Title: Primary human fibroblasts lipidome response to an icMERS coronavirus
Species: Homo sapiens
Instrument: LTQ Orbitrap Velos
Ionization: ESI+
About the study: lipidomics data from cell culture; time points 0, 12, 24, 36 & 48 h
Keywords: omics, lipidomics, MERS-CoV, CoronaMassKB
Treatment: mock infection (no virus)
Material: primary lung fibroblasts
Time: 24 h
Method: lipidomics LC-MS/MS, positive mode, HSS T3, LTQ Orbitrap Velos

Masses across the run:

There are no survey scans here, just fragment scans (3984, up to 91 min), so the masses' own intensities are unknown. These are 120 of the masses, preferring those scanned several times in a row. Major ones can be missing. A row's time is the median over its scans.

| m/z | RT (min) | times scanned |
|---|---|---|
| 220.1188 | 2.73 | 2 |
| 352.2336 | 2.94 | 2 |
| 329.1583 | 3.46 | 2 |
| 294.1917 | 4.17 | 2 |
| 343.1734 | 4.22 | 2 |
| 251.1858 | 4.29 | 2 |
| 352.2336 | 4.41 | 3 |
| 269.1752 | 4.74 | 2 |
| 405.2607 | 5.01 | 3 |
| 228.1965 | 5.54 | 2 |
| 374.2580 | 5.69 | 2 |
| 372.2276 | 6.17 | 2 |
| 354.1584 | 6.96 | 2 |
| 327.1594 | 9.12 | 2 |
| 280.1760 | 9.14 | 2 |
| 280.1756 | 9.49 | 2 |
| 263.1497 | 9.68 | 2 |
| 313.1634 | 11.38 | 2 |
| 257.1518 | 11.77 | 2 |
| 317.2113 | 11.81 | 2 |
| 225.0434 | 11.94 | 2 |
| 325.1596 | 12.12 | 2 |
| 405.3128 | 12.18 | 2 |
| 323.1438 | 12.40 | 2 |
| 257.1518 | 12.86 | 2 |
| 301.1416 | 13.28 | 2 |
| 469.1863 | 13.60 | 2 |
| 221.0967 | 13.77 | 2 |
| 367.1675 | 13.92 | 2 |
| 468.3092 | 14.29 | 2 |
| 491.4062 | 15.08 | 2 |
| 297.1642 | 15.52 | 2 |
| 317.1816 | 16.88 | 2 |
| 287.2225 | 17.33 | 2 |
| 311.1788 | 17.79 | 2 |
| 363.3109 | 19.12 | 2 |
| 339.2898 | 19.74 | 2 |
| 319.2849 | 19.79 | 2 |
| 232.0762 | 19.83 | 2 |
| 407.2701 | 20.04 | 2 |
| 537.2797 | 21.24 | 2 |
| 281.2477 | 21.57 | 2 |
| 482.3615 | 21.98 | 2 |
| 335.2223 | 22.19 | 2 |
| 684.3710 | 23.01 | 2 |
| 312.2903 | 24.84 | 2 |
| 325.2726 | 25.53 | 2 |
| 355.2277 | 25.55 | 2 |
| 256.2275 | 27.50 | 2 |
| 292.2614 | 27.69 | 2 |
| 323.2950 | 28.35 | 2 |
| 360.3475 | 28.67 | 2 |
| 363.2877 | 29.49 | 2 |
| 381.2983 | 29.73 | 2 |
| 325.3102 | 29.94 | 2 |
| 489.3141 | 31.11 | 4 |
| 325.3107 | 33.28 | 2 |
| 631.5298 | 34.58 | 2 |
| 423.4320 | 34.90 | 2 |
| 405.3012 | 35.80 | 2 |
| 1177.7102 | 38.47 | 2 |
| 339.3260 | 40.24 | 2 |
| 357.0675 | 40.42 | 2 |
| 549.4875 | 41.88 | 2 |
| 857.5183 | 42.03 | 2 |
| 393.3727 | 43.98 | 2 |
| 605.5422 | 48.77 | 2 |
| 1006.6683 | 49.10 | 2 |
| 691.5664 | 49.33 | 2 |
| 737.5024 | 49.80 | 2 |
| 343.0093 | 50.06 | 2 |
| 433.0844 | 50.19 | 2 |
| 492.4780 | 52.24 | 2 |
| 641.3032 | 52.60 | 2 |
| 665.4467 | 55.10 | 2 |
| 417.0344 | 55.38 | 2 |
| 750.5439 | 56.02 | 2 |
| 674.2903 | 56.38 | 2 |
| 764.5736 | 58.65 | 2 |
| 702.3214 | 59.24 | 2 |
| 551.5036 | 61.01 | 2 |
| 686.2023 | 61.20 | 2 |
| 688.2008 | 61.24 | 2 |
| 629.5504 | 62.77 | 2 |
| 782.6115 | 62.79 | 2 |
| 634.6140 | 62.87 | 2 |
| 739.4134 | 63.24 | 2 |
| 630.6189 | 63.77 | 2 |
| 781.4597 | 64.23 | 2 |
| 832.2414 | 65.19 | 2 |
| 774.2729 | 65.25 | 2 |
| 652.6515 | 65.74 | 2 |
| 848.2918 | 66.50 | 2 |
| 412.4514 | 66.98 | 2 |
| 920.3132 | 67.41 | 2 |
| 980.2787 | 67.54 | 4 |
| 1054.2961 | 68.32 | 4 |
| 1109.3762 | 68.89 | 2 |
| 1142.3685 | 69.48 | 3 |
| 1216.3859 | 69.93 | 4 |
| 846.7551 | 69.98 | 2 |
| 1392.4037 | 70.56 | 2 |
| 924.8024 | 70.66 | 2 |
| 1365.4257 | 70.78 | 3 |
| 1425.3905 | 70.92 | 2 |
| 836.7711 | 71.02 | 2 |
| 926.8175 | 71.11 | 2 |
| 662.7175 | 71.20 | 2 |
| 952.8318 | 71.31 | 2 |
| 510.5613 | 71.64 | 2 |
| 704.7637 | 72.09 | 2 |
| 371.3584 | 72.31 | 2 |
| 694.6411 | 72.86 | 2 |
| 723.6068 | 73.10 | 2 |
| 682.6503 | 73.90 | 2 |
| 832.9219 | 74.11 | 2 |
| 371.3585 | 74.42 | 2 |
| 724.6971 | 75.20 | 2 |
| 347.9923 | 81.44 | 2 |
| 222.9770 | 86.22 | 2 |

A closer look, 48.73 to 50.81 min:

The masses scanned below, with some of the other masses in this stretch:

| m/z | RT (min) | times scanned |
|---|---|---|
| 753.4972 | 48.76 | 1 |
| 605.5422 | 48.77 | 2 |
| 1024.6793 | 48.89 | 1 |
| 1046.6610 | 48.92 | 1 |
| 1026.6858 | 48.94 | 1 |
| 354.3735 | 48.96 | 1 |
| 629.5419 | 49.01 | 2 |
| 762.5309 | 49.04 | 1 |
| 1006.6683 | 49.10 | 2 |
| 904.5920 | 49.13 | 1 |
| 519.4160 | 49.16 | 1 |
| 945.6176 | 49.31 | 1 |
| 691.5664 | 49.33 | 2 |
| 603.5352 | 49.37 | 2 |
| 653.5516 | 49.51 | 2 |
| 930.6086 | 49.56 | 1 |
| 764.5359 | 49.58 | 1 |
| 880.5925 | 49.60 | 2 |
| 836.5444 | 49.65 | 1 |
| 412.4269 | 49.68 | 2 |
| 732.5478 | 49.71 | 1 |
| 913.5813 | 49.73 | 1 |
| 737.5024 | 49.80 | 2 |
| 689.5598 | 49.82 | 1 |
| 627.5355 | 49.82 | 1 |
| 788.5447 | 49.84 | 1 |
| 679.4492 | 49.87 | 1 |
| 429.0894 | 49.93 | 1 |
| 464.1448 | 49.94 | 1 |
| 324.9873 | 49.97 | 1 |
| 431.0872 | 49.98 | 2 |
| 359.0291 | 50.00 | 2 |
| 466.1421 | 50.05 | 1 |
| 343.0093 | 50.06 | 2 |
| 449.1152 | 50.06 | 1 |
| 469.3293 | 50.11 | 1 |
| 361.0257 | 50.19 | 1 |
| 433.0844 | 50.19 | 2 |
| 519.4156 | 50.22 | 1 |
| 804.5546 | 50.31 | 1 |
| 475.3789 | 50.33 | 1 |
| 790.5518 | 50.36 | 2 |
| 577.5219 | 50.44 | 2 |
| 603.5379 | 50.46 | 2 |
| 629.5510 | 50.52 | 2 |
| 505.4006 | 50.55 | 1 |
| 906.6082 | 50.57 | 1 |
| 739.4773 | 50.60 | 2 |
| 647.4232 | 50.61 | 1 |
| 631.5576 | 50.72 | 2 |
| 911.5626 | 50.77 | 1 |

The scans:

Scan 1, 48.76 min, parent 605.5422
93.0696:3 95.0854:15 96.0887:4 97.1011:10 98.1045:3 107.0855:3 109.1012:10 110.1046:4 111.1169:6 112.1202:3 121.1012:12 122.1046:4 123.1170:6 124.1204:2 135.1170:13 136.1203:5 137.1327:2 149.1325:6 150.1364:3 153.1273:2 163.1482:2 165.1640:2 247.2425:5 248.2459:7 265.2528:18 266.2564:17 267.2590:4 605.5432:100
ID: Small ions: 165.1640 C12H21+, 163.1482 C12H19+, 153.1273 C10H17O+, 149.1325 C11H17+, 137.1327 C10H17+, 135.1170 C10H15+, 123.1170 C9H15+, 121.1012 C9H13+, 111.1169 C8H15+, 109.1012 C8H13+, 107.0855 C8H11+, 97.1011 C7H13+, 95.0854 C7H11+, 93.0696 C7H9+.

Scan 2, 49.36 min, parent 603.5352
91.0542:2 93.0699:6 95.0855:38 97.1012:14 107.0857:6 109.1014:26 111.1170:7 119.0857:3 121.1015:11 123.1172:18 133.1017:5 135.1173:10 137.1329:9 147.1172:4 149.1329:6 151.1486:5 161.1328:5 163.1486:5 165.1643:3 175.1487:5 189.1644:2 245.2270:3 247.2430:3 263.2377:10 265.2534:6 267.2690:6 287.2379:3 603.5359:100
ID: Ion C39H71O4+, likely [M+H-H2O]+ of C39H72O5; structure open. Estimated probability 0.92. Likely class: Glycerolipids.
Fragment ions:
  91.0542 C7H7+
  93.0699 C7H9+
  95.0855 C7H11+
  97.1012 C7H13+
  107.0857 C8H11+
  109.1014 C8H13+
  111.1170 C8H15+
  119.0857 C9H11+
  121.1015 C9H13+
  123.1172 C9H15+
  133.1017 C10H13+
  135.1173 C10H15+
  137.1329 C10H17+
  147.1172 C11H15+
  149.1329 C11H17+
  151.1486 C11H19+
  161.1328 C12H17+
  163.1486 C12H19+
  165.1643 C12H21+
  175.1487 C13H19+
  189.1644 C14H21+
  245.2270 C18H29+
  247.2430 C18H31+
  263.2377 C18H31O+
  265.2534 C18H33O+
  267.2690 C18H35O+
  287.2379 C20H31O+
  603.5359 C39H71O4+ precursor

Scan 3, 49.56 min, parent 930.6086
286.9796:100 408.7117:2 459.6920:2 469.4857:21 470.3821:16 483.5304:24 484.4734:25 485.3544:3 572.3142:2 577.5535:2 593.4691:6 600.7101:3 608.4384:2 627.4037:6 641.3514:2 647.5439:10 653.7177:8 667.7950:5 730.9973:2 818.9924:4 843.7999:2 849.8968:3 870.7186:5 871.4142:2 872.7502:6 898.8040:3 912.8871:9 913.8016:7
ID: Tentative composition C49H89NO13P+. Estimated probability 0.58.
Fragment ions:
  286.9796 C6H8O11P+
  484.4734 C30H62NO3+
  593.4691 C36H66O4P+
  627.4037 C34H60O8P+
  647.5439 C37H75O8+

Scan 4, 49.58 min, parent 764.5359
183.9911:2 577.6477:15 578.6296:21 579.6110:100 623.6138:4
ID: Tentative composition C40H77NO10P+. What was isolated is the M+2 isotope of that ion.

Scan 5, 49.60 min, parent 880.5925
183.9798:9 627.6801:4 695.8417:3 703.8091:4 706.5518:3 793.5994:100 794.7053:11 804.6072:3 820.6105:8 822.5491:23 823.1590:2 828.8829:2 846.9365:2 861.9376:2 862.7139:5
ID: Tentative composition C45H87NO13P+. Estimated probability 0.61.
Fragment ions:
  793.5994 C43H86O10P+ loss of C2HNO3
  822.5491 C42H81NO12P+ loss of C3H6O

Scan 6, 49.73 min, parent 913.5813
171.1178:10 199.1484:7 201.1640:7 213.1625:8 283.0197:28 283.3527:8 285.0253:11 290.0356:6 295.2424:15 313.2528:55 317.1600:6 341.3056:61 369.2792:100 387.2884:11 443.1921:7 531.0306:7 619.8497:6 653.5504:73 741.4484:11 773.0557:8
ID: Ion C49H86O13P+, likely [M+H]+ of C49H85O13P; structure open. Estimated probability 0.95. Likely class: Glycerophospholipids.
Fragment ions:
  171.1178 C13H15+
  199.1484 C15H19+
  201.1640 C15H21+
  285.0253 C11H9O9+
  295.2424 C22H31+
  313.2528 C22H33O+
  317.1600 C15H25O7+
  341.3056 C21H41O3+
  369.2792 C25H37O2+
  387.2884 C25H39O3+

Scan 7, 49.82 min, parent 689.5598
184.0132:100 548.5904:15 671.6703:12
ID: Tentative composition C38H78N2O6P+. Estimated probability 0.82.

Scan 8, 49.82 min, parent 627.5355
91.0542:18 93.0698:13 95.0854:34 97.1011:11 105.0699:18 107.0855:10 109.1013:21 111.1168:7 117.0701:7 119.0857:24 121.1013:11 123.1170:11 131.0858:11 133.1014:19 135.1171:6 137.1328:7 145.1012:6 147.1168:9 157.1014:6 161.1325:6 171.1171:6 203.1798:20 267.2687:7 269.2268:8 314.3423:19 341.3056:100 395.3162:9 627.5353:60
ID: Tentative composition C41H71O4+.
Fragment ions:
  91.0542 C7H7+
  93.0698 C7H9+
  95.0854 C7H11+
  97.1011 C7H13+
  105.0699 C8H9+
  107.0855 C8H11+
  109.1013 C8H13+
  111.1168 C8H15+
  117.0701 C9H9+
  119.0857 C9H11+
  121.1013 C9H13+
  123.1170 C9H15+
  131.0858 C10H11+
  133.1014 C10H13+
  135.1171 C10H15+
  137.1328 C10H17+
  145.1012 C11H13+
  147.1168 C11H15+
  157.1014 C12H13+
  161.1325 C12H17+
  171.1171 C13H15+
  203.1798 C15H23+
  267.2687 C18H35O+
  269.2268 C20H29+
  341.3056 C21H41O3+
  395.3162 C24H43O4+
  627.5353 C41H71O4+ precursor

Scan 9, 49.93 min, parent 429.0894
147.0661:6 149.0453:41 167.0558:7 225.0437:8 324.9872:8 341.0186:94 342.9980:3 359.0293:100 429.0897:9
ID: Likely siloxane background ion. Estimated probability 0.95.

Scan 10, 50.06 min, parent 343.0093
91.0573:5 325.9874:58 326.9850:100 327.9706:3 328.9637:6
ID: Likely inorganic or metal-containing ion. Estimated probability 0.80.

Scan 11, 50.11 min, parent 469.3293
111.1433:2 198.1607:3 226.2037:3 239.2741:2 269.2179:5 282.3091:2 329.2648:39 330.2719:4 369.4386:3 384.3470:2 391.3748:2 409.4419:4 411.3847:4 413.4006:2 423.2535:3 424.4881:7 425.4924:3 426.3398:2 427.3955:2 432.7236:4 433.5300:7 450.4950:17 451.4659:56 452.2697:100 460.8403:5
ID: Tentative composition C28H46NaO4+. A better scan would help confirm this.

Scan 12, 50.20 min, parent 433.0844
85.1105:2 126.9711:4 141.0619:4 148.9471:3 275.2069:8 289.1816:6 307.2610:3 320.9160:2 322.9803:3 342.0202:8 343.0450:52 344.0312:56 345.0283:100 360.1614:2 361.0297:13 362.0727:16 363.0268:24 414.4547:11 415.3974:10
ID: Candidate ion formulas, none certain: C21H16F3N2O3S+ 0.32.

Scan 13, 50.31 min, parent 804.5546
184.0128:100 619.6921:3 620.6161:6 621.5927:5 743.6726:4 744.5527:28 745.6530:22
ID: Tentative composition C46H79NO8P+. A better scan would help confirm this. Estimated probability 0.75.
Fragment ions:
  620.6161 C44H78N+ loss of C2HO8P

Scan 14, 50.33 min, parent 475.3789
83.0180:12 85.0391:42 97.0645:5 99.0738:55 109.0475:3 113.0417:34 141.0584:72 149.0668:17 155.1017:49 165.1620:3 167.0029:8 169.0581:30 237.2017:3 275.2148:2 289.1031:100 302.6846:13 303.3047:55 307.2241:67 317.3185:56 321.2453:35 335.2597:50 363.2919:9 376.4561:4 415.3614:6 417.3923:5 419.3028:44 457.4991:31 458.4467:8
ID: Tentative composition C30H51O4+. Some main peaks are unassigned, so the spectrum may be mixed.

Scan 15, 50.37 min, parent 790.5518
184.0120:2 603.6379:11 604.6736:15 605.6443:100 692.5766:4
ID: Tentative composition C42H79NO10P+. What was isolated is the M+2 isotope of that ion.

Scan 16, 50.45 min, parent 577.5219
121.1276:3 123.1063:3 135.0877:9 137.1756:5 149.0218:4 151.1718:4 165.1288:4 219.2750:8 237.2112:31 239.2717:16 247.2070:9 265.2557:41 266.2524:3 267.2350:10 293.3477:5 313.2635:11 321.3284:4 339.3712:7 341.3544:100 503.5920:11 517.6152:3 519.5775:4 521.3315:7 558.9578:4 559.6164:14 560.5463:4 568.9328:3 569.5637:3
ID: The ion is C37H69O4+. A better scan would help confirm this. Some main peaks are unassigned, so the spectrum may be mixed.

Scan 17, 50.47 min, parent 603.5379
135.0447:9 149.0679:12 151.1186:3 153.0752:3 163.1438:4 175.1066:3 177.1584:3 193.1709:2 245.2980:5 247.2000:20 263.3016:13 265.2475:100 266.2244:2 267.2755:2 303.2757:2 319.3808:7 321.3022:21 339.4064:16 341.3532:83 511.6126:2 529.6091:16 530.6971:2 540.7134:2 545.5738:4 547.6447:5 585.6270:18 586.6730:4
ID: The ion is C39H71O4+. A better scan would help confirm this. Some main peaks are unassigned, so the spectrum may be mixed.

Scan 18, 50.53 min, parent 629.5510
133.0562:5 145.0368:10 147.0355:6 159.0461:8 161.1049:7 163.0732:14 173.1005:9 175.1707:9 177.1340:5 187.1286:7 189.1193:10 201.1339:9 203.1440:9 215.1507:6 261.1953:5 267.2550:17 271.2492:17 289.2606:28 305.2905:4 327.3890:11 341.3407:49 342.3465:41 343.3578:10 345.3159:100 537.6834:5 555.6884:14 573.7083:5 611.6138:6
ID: Tentative composition C41H73O4+.

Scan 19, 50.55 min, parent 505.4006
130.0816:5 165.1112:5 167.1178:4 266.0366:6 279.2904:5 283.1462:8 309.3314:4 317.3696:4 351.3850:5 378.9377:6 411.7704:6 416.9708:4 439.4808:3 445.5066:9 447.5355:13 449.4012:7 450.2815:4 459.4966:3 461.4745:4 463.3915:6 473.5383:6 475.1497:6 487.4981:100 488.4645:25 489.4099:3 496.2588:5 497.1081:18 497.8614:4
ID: Tentative composition C30H53N2O4+. A better scan would help confirm this. Some main peaks are unassigned, so the spectrum may be mixed.

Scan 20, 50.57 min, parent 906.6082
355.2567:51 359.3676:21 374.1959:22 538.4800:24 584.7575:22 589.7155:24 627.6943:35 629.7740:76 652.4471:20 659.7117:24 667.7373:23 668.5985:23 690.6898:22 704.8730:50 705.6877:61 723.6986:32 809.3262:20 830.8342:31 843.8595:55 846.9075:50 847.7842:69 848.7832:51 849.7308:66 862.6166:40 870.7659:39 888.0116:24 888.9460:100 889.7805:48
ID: Tentative composition C47H89NO13P+. Some main peaks are unassigned, so the spectrum may be mixed.

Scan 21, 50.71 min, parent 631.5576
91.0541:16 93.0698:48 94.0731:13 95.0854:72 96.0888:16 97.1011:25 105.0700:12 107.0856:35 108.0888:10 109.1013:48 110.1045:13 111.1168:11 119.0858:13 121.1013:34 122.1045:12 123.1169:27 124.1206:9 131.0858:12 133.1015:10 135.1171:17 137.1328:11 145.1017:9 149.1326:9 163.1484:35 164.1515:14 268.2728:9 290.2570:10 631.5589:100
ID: Small ions: 163.1484 C12H19+, 149.1326 C11H17+, 145.1017 C11H13+, 137.1328 C10H17+, 135.1171 C10H15+, 133.1015 C10H13+, 131.0858 C10H11+, 123.1169 C9H15+, 121.1013 C9H13+, 119.0858 C9H11+, 111.1168 C8H15+, 109.1013 C8H13+, 107.0856 C8H11+, 105.0700 C8H9+, 97.1011 C7H13+, 95.0854 C7H11+, 93.0698 C7H9+, 91.0541 C7H7+.

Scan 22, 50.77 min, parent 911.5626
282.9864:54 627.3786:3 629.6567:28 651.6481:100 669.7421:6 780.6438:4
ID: Tentative composition C47H85NaO13P+. A better scan would help confirm this.

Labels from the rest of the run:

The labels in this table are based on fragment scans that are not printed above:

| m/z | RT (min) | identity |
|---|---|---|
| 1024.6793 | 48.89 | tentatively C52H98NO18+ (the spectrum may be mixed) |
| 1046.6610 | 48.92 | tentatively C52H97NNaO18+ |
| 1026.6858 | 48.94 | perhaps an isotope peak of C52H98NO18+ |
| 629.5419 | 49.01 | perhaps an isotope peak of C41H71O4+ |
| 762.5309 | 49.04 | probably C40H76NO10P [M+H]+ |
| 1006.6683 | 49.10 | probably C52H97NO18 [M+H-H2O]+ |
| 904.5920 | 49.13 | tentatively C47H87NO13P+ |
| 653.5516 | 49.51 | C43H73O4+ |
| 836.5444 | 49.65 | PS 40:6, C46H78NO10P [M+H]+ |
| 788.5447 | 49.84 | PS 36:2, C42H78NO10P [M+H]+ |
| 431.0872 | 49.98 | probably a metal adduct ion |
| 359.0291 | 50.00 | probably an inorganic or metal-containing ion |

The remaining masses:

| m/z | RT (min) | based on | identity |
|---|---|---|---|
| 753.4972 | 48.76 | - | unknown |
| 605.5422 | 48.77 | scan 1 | unknown |
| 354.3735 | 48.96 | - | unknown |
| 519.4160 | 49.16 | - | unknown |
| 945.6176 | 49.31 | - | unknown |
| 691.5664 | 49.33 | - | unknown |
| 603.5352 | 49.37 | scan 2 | probably C39H72O5 [M+H-H2O]+ |
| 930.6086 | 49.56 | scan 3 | tentatively C49H89NO13P+ |
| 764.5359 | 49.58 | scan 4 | perhaps an isotope peak of C40H77NO10P+ |
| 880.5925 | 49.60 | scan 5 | tentatively C45H87NO13P+ |
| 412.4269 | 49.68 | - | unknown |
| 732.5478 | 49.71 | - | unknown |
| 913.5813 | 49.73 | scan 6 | probably C49H85O13P [M+H]+ |
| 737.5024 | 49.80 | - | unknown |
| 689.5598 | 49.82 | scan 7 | tentatively C38H78N2O6P+ |
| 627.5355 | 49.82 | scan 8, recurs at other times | tentatively C41H71O4+ (perhaps background, or a peak's tail) |
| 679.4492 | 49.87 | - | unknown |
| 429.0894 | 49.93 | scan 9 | probably a siloxane background ion |
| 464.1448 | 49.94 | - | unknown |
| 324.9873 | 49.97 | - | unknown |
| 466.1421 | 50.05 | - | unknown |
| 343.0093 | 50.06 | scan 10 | probably an inorganic or metal-containing ion |
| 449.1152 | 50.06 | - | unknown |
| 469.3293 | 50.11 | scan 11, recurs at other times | tentatively C28H46NaO4+ (perhaps background, or a peak's tail) |
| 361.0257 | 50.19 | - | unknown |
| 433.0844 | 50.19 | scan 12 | unknown |
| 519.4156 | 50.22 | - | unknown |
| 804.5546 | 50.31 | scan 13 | tentatively C46H79NO8P+ |
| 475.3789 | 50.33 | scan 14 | tentatively C30H51O4+ (the spectrum may be mixed) |
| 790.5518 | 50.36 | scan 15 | perhaps an isotope peak of C42H79NO10P+ |
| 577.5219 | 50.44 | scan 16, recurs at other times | probably C37H69O4+ (the spectrum may be mixed) (perhaps background, or a peak's tail) |
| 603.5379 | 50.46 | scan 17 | probably C39H71O4+ (the spectrum may be mixed) |
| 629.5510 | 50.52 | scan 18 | tentatively C41H73O4+ |
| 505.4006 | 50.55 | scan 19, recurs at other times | tentatively C30H53N2O4+ (the spectrum may be mixed) (perhaps background, or a peak's tail) |
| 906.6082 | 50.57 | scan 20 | tentatively C47H89NO13P+ (the spectrum may be mixed) |
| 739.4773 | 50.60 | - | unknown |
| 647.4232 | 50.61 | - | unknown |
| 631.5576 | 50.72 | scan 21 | unknown |
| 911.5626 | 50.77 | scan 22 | tentatively C47H85NaO13P+ |